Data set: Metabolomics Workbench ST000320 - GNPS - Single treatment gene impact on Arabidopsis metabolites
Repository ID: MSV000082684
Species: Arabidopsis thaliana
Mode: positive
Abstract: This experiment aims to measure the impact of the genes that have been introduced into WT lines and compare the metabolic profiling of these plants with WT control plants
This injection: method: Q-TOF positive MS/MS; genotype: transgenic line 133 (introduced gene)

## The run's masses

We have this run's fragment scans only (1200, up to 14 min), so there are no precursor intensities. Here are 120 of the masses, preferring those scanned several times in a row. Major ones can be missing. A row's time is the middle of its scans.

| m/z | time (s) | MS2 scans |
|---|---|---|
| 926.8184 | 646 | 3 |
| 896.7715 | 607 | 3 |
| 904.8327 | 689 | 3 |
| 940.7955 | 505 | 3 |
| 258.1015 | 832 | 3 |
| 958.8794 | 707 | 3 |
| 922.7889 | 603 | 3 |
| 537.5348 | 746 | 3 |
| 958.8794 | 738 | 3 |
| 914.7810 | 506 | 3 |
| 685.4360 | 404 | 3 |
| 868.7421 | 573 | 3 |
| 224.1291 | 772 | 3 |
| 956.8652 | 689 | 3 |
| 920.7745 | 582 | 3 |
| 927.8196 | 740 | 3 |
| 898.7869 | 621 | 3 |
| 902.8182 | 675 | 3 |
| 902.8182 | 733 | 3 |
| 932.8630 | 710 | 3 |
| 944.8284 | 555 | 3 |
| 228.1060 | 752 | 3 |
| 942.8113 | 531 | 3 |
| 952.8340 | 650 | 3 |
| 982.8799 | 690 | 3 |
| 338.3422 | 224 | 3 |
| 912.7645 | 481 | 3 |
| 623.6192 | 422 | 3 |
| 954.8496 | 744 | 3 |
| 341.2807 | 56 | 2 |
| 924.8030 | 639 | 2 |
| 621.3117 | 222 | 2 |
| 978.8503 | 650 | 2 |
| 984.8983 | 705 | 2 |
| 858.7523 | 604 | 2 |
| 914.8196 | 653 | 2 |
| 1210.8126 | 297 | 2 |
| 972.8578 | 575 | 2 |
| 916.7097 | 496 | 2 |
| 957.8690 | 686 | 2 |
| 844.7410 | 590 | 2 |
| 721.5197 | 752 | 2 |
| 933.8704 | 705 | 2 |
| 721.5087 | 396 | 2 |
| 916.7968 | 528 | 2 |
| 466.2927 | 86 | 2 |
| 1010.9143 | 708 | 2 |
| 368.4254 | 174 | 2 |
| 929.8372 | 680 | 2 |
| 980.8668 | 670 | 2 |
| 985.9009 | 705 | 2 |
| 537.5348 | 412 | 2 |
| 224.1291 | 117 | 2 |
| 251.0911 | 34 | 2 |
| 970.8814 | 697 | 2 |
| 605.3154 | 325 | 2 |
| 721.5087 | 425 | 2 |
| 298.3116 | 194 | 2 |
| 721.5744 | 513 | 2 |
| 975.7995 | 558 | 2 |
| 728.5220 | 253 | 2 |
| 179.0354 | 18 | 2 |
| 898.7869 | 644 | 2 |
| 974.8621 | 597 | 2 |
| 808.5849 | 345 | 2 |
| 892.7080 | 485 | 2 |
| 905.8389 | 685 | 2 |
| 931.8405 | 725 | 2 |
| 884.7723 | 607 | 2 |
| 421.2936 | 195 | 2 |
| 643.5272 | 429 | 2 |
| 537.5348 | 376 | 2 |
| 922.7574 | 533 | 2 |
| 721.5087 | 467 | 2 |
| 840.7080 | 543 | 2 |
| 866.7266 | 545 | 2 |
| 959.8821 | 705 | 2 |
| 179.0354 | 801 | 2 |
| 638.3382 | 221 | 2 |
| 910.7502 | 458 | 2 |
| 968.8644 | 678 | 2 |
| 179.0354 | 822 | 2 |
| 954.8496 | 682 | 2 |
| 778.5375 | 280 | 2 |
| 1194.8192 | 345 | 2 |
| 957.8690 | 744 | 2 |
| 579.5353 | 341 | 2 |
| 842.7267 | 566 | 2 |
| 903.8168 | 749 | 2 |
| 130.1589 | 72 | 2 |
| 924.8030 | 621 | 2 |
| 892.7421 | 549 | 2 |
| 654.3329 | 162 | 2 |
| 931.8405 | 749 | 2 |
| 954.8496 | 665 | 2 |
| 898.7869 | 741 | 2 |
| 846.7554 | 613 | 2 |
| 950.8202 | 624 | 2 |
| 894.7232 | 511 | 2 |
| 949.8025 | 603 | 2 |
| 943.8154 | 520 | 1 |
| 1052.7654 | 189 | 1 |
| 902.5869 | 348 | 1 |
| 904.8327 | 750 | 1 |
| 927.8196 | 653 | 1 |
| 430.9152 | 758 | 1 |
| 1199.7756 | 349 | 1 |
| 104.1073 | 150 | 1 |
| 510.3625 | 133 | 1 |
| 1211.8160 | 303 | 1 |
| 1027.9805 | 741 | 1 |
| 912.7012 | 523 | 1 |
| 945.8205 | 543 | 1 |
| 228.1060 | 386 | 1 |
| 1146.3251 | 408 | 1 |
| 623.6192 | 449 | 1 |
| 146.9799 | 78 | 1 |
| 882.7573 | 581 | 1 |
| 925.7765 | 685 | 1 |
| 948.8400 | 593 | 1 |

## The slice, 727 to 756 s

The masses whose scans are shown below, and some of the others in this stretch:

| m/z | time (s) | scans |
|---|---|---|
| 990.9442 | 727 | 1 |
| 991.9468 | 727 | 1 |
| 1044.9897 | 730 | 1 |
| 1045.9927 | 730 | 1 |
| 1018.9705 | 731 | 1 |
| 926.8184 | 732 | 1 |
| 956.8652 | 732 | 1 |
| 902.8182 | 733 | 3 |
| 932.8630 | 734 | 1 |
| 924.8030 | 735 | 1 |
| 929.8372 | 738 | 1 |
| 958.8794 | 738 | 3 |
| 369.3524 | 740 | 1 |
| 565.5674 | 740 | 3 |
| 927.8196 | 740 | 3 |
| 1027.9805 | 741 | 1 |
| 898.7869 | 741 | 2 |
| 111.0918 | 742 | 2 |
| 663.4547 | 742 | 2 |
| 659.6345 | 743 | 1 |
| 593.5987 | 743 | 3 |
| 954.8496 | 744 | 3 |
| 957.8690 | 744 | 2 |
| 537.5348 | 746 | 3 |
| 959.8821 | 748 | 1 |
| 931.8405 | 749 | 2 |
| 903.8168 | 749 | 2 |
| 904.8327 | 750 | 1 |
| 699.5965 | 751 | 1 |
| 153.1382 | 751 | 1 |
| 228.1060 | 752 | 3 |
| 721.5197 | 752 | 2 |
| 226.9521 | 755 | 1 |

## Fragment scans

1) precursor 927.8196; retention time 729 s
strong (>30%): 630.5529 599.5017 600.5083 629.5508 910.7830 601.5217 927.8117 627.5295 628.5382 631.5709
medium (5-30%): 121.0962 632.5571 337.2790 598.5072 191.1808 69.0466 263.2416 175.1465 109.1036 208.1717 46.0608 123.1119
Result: Composition C59H108NO6+; not identified further. Confidence 0.98. Class: Glycerolipids. The selected precursor is its M+1 isotope peak.

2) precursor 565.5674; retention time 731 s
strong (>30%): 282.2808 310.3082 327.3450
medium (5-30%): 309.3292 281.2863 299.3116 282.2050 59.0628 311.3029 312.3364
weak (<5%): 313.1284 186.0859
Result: Best ion formula, uncertain: C36H73N2O2+.

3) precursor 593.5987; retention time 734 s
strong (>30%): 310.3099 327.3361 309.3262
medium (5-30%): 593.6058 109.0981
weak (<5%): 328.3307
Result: [M+H]+ of C38H76N2O2; a weak lead is CCCCCCCCCCCCCCCCCC(=O)NCCNC(=O)CCCCCCCCCCCCCCCCC or something close to it. Confidence 0.52. Class: Fatty Acyls.
Annotated peaks:
- 327.3361: C20H43N2O+
- 310.3099: C20H40NO+
- 309.3262: C20H41N2+
Possible structures for C38H76N2O2 [M+H]+ (probability):
- 42% CCCCCCCCCCCCCCCCCC(=O)NCCNC(=O)CCCCCCCCCCCCCCCCC
- 58% none of these

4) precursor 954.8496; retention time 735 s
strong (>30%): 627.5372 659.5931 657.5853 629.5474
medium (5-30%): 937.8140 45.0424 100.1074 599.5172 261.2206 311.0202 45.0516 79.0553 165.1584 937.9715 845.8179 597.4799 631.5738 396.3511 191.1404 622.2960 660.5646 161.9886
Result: Level 3: TG 58:5 | C61H108O6 | [M+NH4]+.
Annotated peaks:
- 659.5931: C43H79O4+
- 629.5474: C41H73O4+
- 261.2206: C18H29O+

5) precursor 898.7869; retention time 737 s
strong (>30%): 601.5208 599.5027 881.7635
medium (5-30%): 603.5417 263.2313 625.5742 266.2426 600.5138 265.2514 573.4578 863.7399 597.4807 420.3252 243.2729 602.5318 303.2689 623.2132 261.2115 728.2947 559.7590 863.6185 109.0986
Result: Composition C57H104NO6+; not identified further.

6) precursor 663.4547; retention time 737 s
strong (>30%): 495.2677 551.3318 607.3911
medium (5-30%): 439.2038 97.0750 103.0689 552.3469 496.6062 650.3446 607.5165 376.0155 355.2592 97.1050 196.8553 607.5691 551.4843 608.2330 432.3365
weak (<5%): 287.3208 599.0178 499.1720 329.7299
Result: Composition C42H64O4P+; not identified further. A better scan would help confirm this.

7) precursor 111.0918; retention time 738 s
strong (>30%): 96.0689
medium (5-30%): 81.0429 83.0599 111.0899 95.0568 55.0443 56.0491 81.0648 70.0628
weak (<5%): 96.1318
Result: Composition C6H11N2+; not identified further. Confidence 1.00. Class: Azoles.
Annotated peaks:
- 83.0599: C4H7N2+ loss of C2H4
- 56.0491: C3H6N+ loss of C3H5N

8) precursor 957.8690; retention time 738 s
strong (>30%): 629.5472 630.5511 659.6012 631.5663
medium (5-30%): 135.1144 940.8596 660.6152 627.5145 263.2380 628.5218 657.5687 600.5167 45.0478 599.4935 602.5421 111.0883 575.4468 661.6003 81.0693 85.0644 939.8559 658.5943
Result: Best ion formula, uncertain: C61H114NO6+. The selected precursor is its M+1 isotope peak.

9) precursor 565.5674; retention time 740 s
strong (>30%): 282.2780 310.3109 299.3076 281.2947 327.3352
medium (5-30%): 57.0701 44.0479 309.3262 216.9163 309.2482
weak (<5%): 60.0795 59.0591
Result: [M+H]+ of C36H72N2O2; a weak lead is N-[2-(hexadecanoylamino)ethyl]octadecanamide, CCCCCCCCCCCCCCCCCC(=O)NCCNC(=O)CCCCCCCCCCCCCCC or something close to it. Confidence 0.52.
Annotated peaks:
- 327.3352: C20H43N2O+
- 310.3109: C20H40NO+
- 309.3262: C20H41N2+
- 282.2780: C18H36NO+
- 281.2947: C18H37N2+
- 57.0701: C4H9+
Possible structures for C36H72N2O2 [M+H]+ (probability):
- 41% N-[2-(hexadecanoylamino)ethyl]octadecanamide, CCCCCCCCCCCCCCCCCC(=O)NCCNC(=O)CCCCCCCCCCCCCCC
- 59% none of these

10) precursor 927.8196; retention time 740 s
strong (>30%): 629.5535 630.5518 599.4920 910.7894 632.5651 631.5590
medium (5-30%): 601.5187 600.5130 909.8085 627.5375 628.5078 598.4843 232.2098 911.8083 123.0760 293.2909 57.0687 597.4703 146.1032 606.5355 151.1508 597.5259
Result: Best ion formula, uncertain: C59H108NO6+. The selected precursor is its M+1 isotope peak.

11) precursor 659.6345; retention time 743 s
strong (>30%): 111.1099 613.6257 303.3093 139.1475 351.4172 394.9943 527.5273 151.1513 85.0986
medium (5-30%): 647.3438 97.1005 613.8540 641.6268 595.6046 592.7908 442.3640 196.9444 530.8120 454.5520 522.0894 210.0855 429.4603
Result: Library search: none. No confident formula. Precursor loses CH2O2 to 613.6257. Low-mass fragments fit 139.1475 C10H19+, 97.1005 C7H13+.

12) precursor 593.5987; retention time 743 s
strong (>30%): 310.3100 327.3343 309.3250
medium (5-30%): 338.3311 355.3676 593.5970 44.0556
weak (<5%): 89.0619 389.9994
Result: Ion C38H77N2O2+, likely [M+H]+ of C38H76N2O2; structure open. A better scan would help confirm this. Confidence 0.74.
Annotated peaks:
- 593.5970: precursor
- 355.3676: C22H47N2O+
- 310.3100: C20H40NO+
- 309.3250: C20H41N2+
Possible structures for C38H76N2O2 [M+H]+ (probability):
- 35% CCCCCCCCCCCCCCCCCC(=O)NCCNC(=O)CCCCCCCCCCCCCCCCC
- 10% CC(C)CCCCCCCCCCCCCCC(=O)NCCNC(=O)CCCCCCCCCCCCCCC(C)C
- 55% none of these

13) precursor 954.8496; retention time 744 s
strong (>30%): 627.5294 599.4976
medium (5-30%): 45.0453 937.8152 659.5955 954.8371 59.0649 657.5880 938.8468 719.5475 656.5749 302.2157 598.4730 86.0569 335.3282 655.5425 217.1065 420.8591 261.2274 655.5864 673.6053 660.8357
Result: Composition C61H112NO6+; not identified further.

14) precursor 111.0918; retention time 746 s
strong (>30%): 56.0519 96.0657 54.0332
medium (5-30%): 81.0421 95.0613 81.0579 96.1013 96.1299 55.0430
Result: Composition C6H11N2+; not identified further. Much of the strong signal is not assigned to this ion.

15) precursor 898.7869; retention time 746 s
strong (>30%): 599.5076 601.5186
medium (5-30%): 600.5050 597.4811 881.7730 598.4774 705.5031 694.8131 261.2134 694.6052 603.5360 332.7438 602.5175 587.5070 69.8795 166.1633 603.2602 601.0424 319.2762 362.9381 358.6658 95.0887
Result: Composition C57H104NO6+; not identified further.

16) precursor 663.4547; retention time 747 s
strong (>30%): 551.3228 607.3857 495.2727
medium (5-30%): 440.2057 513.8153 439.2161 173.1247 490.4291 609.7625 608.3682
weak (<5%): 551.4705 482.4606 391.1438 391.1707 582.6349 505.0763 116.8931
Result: Composition C42H64O4P+; not identified further. Much of the strong signal is not assigned to this ion.

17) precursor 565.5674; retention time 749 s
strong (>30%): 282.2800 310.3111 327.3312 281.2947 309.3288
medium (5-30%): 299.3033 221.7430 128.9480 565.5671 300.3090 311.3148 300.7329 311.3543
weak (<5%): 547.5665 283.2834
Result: Best ion formula, uncertain: C36H73N2O2+. This spectrum alone may not be enough to confirm it.

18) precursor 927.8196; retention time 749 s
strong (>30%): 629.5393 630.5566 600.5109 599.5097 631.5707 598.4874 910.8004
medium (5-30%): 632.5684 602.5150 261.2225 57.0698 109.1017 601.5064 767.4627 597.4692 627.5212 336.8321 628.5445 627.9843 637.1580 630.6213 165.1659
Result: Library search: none. No confident formula. Low-mass fragments fit 109.1017 C8H13+, 57.0698 C4H9+.

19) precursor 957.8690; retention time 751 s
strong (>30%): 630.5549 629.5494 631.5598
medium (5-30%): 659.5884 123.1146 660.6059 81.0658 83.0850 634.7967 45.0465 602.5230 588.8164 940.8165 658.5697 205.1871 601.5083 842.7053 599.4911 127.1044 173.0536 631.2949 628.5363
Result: Best ion formula, uncertain: C61H114NO6+.

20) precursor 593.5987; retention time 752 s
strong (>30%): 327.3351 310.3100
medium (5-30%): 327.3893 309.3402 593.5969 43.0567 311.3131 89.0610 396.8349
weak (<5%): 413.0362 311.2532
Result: Ion C38H77N2O2+, likely [M+H]+ of C38H76N2O2; structure open. Confidence 0.79. Class: Fatty Acyls.
Annotated peaks:
- 593.5969: precursor
- 327.3351: C20H43N2O+
- 310.3100: C20H40NO+
Possible structures for C38H76N2O2 [M+H]+ (probability):
- 43% CCCCCCCCCCCCCCCCCC(=O)NCCNC(=O)CCCCCCCCCCCCCCCCC
- 12% CC(C)CCCCCCCCCCCCCCC(=O)NCCNC(=O)CCCCCCCCCCCCCCC(C)C
- 45% none of these

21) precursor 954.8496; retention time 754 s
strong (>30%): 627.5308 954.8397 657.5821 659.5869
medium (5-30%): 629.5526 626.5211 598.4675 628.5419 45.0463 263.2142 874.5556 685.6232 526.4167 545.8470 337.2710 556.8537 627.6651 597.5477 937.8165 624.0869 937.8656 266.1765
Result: [M+NH4]+ of TG 58:5, C61H108O6 (rule-based lipid annotation).
Annotated peaks:
- 954.8397: precursor
- 937.8165: C61H109O6+ loss of NH3
- 657.5821: C43H77O4+
- 628.5419: C41H72O4+•
- 627.5308: C41H71O4+
- 597.5477: C40H71NO2+•

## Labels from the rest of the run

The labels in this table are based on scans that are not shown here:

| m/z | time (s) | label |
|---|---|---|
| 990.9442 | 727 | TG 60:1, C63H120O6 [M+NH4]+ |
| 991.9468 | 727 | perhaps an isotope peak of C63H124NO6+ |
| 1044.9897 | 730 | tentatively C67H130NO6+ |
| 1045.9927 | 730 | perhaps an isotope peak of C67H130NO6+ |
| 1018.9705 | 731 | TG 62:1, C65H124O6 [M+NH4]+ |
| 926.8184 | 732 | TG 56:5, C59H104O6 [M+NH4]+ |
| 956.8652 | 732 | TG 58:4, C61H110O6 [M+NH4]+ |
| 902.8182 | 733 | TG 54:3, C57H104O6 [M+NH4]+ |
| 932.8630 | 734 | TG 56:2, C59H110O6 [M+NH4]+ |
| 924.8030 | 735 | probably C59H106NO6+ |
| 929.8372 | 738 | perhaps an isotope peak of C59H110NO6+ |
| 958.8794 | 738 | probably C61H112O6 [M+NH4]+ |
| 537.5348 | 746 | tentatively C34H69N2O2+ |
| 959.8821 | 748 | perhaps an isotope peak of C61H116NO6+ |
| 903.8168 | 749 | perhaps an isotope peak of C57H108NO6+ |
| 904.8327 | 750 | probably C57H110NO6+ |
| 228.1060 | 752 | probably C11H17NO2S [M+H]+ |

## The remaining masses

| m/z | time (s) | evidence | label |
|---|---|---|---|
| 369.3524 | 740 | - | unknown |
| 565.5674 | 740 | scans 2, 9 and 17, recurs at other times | tentatively N-[2-(hexadecanoylamino)ethyl]octadecanamide or an isomer, C36H72N2O2 [M+H]+, usually a lab contaminant (perhaps background, or a peak's tail) |
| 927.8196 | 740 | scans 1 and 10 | perhaps an isotope peak of C59H108NO6+ |
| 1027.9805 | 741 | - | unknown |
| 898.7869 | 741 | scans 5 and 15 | probably C57H104NO6+ |
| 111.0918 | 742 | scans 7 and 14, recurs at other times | C6H11N2+ (perhaps background, or a peak's tail) |
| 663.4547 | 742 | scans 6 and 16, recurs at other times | probably C42H64O4P+ (perhaps background, or a peak's tail) |
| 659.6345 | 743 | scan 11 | unknown |
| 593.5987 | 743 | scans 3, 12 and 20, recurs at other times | tentatively CCCCCCCCCCCCCCCCCC(=O)NCCNC(=O)CCCCCCCCCCCCCCCCC or an isomer, C38H76N2O2 [M+H]+, usually a lab contaminant (perhaps background, or a peak's tail) |
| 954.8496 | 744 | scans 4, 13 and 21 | TG 58:5, C61H108O6 [M+NH4]+ |
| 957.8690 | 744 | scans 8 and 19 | perhaps an isotope peak of C61H114NO6+ |
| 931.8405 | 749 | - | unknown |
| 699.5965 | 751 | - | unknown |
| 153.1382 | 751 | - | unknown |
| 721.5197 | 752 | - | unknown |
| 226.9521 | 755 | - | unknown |